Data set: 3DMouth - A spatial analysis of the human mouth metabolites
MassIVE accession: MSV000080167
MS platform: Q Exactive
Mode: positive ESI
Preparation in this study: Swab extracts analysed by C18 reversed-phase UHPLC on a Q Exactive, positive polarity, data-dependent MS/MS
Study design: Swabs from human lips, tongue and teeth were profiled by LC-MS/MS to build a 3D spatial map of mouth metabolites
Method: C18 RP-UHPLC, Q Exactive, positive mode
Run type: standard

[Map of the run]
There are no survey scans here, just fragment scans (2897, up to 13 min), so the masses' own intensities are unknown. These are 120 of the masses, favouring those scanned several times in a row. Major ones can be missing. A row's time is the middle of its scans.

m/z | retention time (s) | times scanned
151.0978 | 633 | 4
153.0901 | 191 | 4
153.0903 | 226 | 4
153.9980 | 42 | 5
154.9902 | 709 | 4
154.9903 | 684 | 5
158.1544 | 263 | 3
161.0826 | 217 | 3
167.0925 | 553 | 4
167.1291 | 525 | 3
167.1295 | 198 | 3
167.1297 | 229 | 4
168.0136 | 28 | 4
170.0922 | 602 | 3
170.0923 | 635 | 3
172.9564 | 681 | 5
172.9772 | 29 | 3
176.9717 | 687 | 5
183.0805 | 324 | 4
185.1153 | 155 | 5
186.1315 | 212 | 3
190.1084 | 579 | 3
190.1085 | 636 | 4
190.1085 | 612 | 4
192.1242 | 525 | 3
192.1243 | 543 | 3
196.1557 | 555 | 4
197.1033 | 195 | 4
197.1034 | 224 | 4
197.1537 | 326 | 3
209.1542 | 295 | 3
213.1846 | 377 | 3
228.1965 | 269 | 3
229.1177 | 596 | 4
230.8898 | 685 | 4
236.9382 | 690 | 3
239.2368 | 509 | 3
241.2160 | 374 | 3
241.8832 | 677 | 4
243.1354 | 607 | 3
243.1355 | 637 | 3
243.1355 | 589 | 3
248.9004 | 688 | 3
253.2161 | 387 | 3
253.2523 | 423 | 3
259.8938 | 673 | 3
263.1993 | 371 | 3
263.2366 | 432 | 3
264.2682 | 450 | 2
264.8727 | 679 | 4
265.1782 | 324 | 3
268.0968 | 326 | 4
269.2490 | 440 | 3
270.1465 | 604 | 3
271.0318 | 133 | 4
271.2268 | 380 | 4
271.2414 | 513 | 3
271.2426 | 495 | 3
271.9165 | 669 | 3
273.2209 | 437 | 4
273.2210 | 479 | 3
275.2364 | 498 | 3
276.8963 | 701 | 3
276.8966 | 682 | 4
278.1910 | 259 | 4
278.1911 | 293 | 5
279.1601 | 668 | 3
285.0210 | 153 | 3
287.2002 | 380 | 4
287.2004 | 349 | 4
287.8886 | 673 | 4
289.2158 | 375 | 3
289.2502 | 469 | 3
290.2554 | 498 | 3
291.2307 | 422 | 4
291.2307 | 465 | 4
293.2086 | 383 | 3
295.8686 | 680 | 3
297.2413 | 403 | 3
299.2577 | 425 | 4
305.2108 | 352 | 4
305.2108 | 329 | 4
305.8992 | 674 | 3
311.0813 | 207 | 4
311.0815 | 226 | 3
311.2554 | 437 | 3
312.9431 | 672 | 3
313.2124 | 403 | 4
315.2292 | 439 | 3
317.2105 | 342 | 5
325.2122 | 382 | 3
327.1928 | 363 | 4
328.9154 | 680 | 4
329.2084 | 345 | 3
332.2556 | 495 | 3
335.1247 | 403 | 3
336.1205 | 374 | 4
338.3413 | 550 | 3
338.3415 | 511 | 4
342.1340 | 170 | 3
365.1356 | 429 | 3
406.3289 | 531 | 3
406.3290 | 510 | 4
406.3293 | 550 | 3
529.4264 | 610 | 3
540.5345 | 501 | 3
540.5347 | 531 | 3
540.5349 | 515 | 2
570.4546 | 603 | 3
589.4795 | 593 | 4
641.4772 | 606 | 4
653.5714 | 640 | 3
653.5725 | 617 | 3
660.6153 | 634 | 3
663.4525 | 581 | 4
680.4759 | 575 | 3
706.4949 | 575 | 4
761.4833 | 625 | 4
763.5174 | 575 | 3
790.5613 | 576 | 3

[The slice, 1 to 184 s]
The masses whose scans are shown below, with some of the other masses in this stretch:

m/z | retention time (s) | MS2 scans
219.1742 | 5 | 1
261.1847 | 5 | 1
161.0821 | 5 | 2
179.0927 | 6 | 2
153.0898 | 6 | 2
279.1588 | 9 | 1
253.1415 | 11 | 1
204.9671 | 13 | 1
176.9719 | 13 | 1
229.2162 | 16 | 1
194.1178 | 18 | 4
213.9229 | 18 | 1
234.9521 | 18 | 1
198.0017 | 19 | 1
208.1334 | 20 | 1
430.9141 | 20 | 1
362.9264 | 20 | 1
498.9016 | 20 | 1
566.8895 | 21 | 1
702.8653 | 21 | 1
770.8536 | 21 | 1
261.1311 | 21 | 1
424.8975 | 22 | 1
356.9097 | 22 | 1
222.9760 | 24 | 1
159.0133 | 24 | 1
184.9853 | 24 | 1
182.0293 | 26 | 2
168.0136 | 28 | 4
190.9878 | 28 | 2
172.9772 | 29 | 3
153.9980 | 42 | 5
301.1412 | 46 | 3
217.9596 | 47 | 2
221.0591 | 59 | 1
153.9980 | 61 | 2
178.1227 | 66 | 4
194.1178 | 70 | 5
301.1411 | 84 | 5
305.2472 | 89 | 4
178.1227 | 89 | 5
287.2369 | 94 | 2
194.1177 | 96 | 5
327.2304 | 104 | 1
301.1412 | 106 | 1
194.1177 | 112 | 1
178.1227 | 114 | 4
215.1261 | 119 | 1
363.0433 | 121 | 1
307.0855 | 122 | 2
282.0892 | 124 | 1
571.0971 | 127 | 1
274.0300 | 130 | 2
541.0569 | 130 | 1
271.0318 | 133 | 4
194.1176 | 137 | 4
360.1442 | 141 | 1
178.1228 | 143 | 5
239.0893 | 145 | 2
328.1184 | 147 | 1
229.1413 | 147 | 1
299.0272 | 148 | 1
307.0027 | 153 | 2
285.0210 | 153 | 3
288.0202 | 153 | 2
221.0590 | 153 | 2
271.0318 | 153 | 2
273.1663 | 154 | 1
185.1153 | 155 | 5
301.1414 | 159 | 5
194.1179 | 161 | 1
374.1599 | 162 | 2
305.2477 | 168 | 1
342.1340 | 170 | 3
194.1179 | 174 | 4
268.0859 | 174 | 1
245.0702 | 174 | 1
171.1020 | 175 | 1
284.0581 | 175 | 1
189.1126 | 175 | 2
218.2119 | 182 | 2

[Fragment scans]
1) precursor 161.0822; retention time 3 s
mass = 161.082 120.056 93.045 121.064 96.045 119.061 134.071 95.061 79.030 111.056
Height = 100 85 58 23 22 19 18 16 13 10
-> Ion formula C8H9N4+; adduct and structure open. Confidence 1.00.
Peak formulas, by exact mass:
- 79.030 = C4H3N2+ (C4H6N2 lost)
- 93.045 = C5H5N2+ (C3H4N2 lost)
- 95.061 = C5H7N2+ (C3H2N2 lost)
- 119.061 = C7H7N2+ (CH2N2 lost)
- 120.056 = C6H6N3+ (C2H3N lost)
- 121.064 = C6H7N3+•
- 134.071 = C7H8N3+ (HCN lost)
- 161.082 = C8H9N4+ (precursor)

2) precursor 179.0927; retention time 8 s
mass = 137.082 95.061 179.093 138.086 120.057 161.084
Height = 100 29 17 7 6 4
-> Ion formula C8H11N4O+; adduct and structure open. Confidence 1.00.
Peak formulas, by exact mass:
- 95.061 = C5H7N2+ (C3H4N2O lost)
- 137.082 = C6H9N4+ (C2H2O lost)
- 179.093 = C8H11N4O+ (precursor)

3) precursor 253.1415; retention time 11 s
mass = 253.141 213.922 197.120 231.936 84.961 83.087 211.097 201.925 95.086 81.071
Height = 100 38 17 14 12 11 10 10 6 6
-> Small ions: 95.086 C7H11+, 81.071 C6H9+. No confident formula. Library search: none.

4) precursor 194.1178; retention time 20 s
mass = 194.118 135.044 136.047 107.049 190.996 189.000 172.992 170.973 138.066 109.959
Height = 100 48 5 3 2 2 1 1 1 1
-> Ion formula C11H16NO2+; adduct and structure open. Confidence 0.99.
Peak formulas, by exact mass:
- 107.049 = C7H7O+ (C4H9NO lost)
- 135.044 = C8H7O2+ (C3H9N lost)
- 194.118 = C11H16NO2+ (precursor)

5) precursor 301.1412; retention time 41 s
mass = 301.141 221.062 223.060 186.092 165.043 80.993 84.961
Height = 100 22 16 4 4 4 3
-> Ion formula probably C16H22NaO4+. This ion alone may not settle the call.

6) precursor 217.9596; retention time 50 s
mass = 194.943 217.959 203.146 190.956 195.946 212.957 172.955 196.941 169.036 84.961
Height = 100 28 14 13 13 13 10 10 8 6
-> Likely inorganic or metal-containing ion. Confidence 0.80.

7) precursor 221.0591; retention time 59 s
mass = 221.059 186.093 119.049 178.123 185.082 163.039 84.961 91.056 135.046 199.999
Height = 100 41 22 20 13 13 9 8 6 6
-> Ion formula probably C10H10ClN4+. This spectrum alone may not be enough to confirm it.

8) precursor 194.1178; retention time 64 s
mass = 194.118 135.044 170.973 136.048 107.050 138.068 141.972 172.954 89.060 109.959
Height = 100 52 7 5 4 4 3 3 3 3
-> Ion formula C11H16NO2+; adduct and structure open. Confidence 0.99.
Peak formulas, by exact mass:
- 107.050 = C7H7O+ (C4H9NO lost)
- 135.044 = C8H7O2+ (C3H9N lost)
- 194.118 = C11H16NO2+ (precursor)

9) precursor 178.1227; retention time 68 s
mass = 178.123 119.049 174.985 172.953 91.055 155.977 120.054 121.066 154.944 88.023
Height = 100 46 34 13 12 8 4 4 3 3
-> Ion formula C11H16NO+; adduct and structure open. Confidence 1.00.
Peak formulas, by exact mass:
- 91.055 = C7H7+ (C4H9NO lost)
- 119.049 = C8H7O+ (C3H9N lost)
- 178.123 = C11H16NO+ (precursor)

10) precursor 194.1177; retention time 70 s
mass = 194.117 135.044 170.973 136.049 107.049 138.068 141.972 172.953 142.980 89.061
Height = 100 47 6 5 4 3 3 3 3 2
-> Ion formula C11H16NO2+; adduct and structure open. Confidence 0.99.
Peak formulas, by exact mass:
- 107.049 = C7H7O+ (C4H9NO lost)
- 135.044 = C8H7O2+ (C3H9N lost)
- 194.117 = C11H16NO2+ (precursor)

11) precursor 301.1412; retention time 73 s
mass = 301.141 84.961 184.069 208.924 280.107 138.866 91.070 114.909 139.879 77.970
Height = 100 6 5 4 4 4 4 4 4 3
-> Ion formula probably C16H22NaO4+. This ion alone may not settle the call.

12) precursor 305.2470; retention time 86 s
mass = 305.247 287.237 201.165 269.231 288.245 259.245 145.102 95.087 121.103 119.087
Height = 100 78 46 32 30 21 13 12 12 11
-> Ion formula C20H33O2+; adduct and structure open. Confidence 1.00.
Peak formulas, by exact mass:
- 95.087 = C7H11+
- 119.087 = C9H11+ (C11H22O2 lost)
- 121.103 = C9H13+ (C11H20O2 lost)
- 145.102 = C11H13+ (C9H20O2 lost)
- 201.165 = C15H21+ (C5H12O2 lost)
- 287.237 = C20H31O+ (H2O lost)
- 288.245 = C20H32O+•
- 305.247 = C20H33O2+ (precursor)

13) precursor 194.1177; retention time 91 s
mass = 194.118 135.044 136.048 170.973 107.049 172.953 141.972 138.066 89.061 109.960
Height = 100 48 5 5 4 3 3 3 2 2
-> Ion formula C11H16NO2+; adduct and structure open. Confidence 0.99.
Peak formulas, by exact mass:
- 107.049 = C7H7O+ (C4H9NO lost)
- 135.044 = C8H7O2+ (C3H9N lost)
- 194.118 = C11H16NO2+ (precursor)

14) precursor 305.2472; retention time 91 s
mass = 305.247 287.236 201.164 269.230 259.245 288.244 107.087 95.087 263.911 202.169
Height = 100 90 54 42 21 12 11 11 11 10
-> Ion C20H33O2+, likely [M+H]+ of C20H32O2; structure open.

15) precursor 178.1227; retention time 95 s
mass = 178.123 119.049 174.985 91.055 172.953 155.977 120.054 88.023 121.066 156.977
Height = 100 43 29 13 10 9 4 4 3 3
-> Ion formula C11H16NO+; adduct and structure open. Confidence 1.00.
Peak formulas, by exact mass:
- 91.055 = C7H7+ (C4H9NO lost)
- 119.049 = C8H7O+ (C3H9N lost)
- 121.066 = C8H9O+ (C3H7N lost)
- 178.123 = C11H16NO+ (precursor)

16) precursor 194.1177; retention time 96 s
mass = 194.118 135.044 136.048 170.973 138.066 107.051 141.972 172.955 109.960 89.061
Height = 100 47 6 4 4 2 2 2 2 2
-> Ion formula C11H16NO2+; adduct and structure open. Confidence 0.99.
Peak formulas, by exact mass:
- 135.044 = C8H7O2+ (C3H9N lost)
- 194.118 = C11H16NO2+ (precursor)

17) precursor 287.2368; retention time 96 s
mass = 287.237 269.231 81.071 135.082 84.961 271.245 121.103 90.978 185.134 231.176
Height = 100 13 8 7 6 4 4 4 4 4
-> Ion formula C20H31O+; adduct and structure open.

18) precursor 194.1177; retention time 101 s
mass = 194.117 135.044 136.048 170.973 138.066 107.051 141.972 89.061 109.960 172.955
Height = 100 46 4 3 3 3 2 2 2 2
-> Ion formula C11H16NO2+; adduct and structure open. Confidence 0.99.
Peak formulas, by exact mass:
- 135.044 = C8H7O2+ (C3H9N lost)
- 194.117 = C11H16NO2+ (precursor)

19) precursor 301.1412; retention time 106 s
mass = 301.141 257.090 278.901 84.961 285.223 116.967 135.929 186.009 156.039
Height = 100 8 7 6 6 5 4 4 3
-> Ion formula C16H22NaO4+; adduct and structure open. This ion alone may not settle the call.

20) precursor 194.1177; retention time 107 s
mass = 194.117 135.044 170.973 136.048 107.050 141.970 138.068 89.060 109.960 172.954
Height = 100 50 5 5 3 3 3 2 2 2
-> Ion formula C11H16NO2+; adduct and structure open. Confidence 0.99.
Peak formulas, by exact mass:
- 107.050 = C7H7O+ (C4H9NO lost)
- 135.044 = C8H7O2+ (C3H9N lost)
- 194.117 = C11H16NO2+ (precursor)

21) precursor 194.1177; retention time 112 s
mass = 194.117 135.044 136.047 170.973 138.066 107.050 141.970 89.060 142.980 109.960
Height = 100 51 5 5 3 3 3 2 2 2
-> Ion formula C11H16NO2+; adduct and structure open. Confidence 0.99.
Peak formulas, by exact mass:
- 107.050 = C7H7O+ (C4H9NO lost)
- 135.044 = C8H7O2+ (C3H9N lost)
- 194.117 = C11H16NO2+ (precursor)

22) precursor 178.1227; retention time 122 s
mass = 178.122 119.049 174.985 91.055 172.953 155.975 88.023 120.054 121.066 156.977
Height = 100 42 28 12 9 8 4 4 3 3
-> Ion formula C11H16NO+; adduct and structure open. Confidence 1.00.
Peak formulas, by exact mass:
- 91.055 = C7H7+ (C4H9NO lost)
- 119.049 = C8H7O+ (C3H9N lost)
- 178.122 = C11H16NO+ (precursor)

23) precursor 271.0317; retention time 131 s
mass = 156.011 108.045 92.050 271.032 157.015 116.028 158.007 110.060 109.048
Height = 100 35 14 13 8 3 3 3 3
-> C9H10N4O2S2, seen as [M+H]+. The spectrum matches sulfamethizole, c1cc(N)ccc1S(=O)(=O)Nc1nnc(C)s1 (MSI level 2). Regioisomers cannot be ruled out by MS2.
Peak formulas, by exact mass:
- 92.050 = C6H6N+ from *c1ccc(N)cc1
- 108.045 = C6H6NO+ (C3H5N3OS2 lost)
- 116.028 = C3H6N3S+ (C6H5NO2S lost)
- 156.011 = C6H6NO2S+ from *S(=O)(=O)c1ccc(N)cc1
- 271.032 = C9H11N4O2S2+ (precursor)

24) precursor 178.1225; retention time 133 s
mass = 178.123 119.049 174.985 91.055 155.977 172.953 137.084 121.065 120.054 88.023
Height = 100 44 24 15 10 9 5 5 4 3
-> Ion formula C11H16NO+; adduct and structure open. Confidence 1.00.
Structure candidates for C11H16NO [M]+, most likely first:
- trimethyl(phenacyl)azanium, C[N+](C)(C)CC(=O)c1ccccc1: 0.15
- [(E)-2-(4-hydroxyphenyl)ethenyl]-trimethylazanium, C[N+](C)(C)C=Cc1ccc(O)cc1: 0.05
- trimethyl-(4-methylbenzoyl)azanium, Cc1ccc(C(=O)[N+](C)(C)C)cc1: 0.03
- none of these: 0.77
Peak formulas, by exact mass:
- 91.055 = C7H7+ (C4H9NO lost)
- 119.049 = C8H7O+ (C3H9N lost)
- 121.065 = C8H9O+ (C3H7N lost)
- 137.084 = C8H11NO+•
- 178.123 = C11H16NO+ (precursor)

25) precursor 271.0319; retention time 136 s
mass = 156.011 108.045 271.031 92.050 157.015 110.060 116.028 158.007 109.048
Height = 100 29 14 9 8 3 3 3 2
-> Putatively sulfamethizole (C9H10N4O2S2, [M+H]+): Cc1nnc(NS(=O)(=O)c2ccc(N)cc2)s1 Regioisomers cannot be ruled out by MS2.
Peak formulas, by exact mass:
- 92.050 = C6H6N+ from *c1ccc(N)cc1
- 108.045 = C6H6NO+ (C3H5N3OS2 lost)
- 116.028 = C3H6N3S+ (C6H5NO2S lost)
- 156.011 = C6H6NO2S+ from *S(=O)(=O)c1ccc(N)cc1
- 271.031 = C9H11N4O2S2+ (precursor)

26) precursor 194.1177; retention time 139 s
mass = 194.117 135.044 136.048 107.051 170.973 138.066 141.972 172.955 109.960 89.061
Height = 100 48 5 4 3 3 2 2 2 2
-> Ion formula C11H16NO2+; adduct and structure open. Confidence 0.99.
Peak formulas, by exact mass:
- 135.044 = C8H7O2+ (C3H9N lost)
- 194.117 = C11H16NO2+ (precursor)

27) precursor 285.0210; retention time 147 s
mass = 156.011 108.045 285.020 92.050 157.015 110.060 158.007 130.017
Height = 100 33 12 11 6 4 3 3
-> Sulfachloropyridazine, C10H9ClN4O2S, [M+H]+, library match (level 2). SMILES Nc1ccc(S(=O)(=O)Nc2ccc(Cl)nn2)cc1 The isomer Sulfaclozine (Nc1ccc(S(=O)(=O)Nc2cncc(Cl)n2)cc1) fits about as well.
Peak formulas, by exact mass:
- 92.050 = C6H6N+ (C4H4ClN3O2S lost)
- 108.045 = C6H6NO+ (C4H4ClN3OS lost)
- 110.060 = C6H8NO+ (C4H2ClN3OS lost)
- 130.017 = C4H5ClN3+ (C6H5NO2S lost)
- 156.011 = C6H6NO2S+ (C4H4ClN3 lost)
- 285.020 = C10H10ClN4O2S+ (precursor)

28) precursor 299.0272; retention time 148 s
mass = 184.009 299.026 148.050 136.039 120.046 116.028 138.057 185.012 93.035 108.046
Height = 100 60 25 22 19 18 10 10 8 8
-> Ion C10H11N4O3S2+, likely [M+H]+ of C10H10N4O3S2; structure open.

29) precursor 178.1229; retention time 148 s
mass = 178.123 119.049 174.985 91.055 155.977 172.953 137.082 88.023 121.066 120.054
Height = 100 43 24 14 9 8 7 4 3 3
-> Ion formula C11H16NO+; adduct and structure open. Confidence 1.00.
Peak formulas, by exact mass:
- 91.055 = C7H7+ (C4H9NO lost)
- 119.049 = C8H7O+ (C3H9N lost)
- 178.123 = C11H16NO+ (precursor)

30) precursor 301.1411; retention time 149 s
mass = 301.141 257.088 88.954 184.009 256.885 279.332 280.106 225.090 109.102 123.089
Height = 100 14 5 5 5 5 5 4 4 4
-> Ion formula probably C16H22NaO4+. This ion alone may not settle the call.

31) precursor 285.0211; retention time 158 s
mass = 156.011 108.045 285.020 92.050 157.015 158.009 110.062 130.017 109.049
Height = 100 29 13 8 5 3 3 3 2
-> C10H9ClN4O2S, seen as [M+H]+. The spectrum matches Sulfachloropyridazine, Nc1ccc(S(=O)(=O)Nc2ccc(Cl)nn2)cc1 (MSI level 2). Ambiguous: Sulfaclozine (Nc1ccc(S(=O)(=O)Nc2cncc(Cl)n2)cc1) fits too.
Peak formulas, by exact mass:
- 92.050 = C6H6N+ (C4H4ClN3O2S lost)
- 108.045 = C6H6NO+ (C4H4ClN3OS lost)
- 130.017 = C4H5ClN3+ (C6H5NO2S lost)
- 156.011 = C6H6NO2S+ (C4H4ClN3 lost)
- 285.020 = C10H10ClN4O2S+ (precursor)

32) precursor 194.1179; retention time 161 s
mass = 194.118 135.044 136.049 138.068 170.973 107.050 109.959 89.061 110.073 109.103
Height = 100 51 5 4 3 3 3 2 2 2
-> Ion formula C11H16NO2+; adduct and structure open. Confidence 0.99.
Peak formulas, by exact mass:
- 107.050 = C7H7O+ (C4H9NO lost)
- 135.044 = C8H7O2+ (C3H9N lost)
- 194.118 = C11H16NO2+ (precursor)

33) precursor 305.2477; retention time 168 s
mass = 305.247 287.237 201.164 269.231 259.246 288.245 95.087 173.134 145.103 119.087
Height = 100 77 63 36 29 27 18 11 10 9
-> Small ions: 119.087 C9H11+. No confident formula. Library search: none.

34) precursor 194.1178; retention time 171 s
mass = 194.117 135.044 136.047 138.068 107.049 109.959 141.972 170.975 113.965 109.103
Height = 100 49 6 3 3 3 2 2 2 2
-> Ion formula C11H16NO2+; adduct and structure open. Confidence 0.99.
Peak formulas, by exact mass:
- 107.049 = C7H7O+ (C4H9NO lost)
- 135.044 = C8H7O2+ (C3H9N lost)
- 194.117 = C11H16NO2+ (precursor)

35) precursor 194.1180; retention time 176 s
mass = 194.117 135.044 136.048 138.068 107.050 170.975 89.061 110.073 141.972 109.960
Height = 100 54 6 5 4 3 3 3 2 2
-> Ion formula C11H16NO2+; adduct and structure open. Confidence 0.99.
Peak formulas, by exact mass:
- 107.050 = C7H7O+ (C4H9NO lost)
- 135.044 = C8H7O2+ (C3H9N lost)
- 194.117 = C11H16NO2+ (precursor)

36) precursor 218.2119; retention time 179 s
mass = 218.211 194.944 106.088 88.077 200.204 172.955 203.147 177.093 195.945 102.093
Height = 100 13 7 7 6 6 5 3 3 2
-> Ion formula C12H28NO2+; adduct and structure open. A better scan would help confirm this.

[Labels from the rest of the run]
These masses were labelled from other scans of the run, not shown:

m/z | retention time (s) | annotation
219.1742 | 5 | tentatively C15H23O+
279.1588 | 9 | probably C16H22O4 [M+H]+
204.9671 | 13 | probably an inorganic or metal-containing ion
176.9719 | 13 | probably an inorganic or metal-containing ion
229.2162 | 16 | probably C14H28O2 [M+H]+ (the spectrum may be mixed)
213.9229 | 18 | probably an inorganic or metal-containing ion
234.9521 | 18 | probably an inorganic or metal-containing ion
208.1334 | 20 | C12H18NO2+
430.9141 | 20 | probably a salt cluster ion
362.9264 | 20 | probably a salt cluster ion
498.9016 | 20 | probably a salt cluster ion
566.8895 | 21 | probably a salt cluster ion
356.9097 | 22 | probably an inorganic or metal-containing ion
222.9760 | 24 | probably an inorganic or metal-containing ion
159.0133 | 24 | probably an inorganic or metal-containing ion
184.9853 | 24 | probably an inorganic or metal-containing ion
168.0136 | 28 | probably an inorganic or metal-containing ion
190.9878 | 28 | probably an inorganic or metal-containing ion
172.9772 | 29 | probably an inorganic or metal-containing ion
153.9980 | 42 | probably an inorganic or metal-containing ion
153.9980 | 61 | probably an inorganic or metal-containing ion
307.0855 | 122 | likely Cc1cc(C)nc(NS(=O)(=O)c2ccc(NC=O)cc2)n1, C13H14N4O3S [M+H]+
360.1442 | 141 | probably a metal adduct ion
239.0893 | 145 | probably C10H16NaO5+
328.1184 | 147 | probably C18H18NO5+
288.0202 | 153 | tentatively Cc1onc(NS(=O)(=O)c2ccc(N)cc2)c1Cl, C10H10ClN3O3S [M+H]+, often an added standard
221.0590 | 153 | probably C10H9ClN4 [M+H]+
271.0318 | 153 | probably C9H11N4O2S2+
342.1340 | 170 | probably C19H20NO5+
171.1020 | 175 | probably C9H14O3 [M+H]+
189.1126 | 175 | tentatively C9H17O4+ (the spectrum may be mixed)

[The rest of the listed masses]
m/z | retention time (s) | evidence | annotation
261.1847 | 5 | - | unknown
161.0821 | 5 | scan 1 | C8H9N4+
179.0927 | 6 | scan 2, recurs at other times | C8H11N4O+ (perhaps background, or a peak's tail)
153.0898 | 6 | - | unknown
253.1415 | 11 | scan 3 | unknown
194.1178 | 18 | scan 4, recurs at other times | C11H16NO2+ (perhaps background, or a peak's tail)
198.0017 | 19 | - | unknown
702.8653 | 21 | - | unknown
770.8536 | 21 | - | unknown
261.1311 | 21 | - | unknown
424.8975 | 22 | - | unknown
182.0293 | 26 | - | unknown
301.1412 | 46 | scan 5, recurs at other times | tentatively C16H22NaO4+ (perhaps background, or a peak's tail)
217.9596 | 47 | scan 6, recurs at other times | probably an inorganic or metal-containing ion (perhaps background, or a peak's tail)
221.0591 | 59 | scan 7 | tentatively C10H10ClN4+
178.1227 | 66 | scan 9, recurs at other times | C11H16NO+ (perhaps background, or a peak's tail)
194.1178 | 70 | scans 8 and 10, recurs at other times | C11H16NO2+ (perhaps background, or a peak's tail)
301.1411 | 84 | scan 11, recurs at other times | tentatively C16H22NaO4+ (perhaps background, or a peak's tail)
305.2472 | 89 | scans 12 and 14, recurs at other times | probably C20H32O2 [M+H]+ (perhaps background, or a peak's tail)
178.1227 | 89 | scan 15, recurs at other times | C11H16NO+ (perhaps background, or a peak's tail)
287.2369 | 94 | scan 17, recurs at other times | probably C20H31O+ (perhaps background, or a peak's tail)
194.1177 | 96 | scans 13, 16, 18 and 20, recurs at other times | C11H16NO2+ (perhaps background, or a peak's tail)
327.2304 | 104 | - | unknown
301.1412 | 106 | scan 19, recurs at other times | probably C16H22NaO4+ (perhaps background, or a peak's tail)
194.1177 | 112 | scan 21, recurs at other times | C11H16NO2+ (perhaps background, or a peak's tail)
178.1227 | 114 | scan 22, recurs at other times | C11H16NO+ (perhaps background, or a peak's tail)
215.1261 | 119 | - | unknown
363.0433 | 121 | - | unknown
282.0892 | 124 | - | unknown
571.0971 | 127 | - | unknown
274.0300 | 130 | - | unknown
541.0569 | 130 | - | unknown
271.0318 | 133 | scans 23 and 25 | putatively sulfamethizole, C9H10N4O2S2 [M+H]+, often an added standard
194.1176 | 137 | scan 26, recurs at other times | C11H16NO2+ (perhaps background, or a peak's tail)
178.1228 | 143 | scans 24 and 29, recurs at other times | C11H16NO+ (perhaps background, or a peak's tail)
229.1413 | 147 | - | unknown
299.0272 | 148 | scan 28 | probably C10H10N4O3S2 [M+H]+
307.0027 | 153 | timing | probably [M+Na]+ of the molecule that gives 285.0210 (putatively Sulfachloropyridazine or an isomer), often an added standard
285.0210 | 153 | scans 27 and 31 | putatively Sulfachloropyridazine or an isomer, C10H9ClN4O2S [M+H]+, often an added standard
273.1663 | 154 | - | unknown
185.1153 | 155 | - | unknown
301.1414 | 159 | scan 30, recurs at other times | tentatively C16H22NaO4+ (perhaps background, or a peak's tail)
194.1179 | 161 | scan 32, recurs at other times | C11H16NO2+ (perhaps background, or a peak's tail)
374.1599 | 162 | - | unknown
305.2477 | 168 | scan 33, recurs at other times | unknown (perhaps background, or a peak's tail)
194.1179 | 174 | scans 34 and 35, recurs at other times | C11H16NO2+ (perhaps background, or a peak's tail)
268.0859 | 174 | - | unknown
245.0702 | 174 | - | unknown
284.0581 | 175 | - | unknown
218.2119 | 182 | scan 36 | probably C12H28NO2+

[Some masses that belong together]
- At 153 s, 2 masses probably come from one molecule, putatively Sulfachloropyridazine or an isomer (C10H9ClN4O2S), often an added standard: 285.0210 [M+H]+ and 307.0027 [M+Na]+.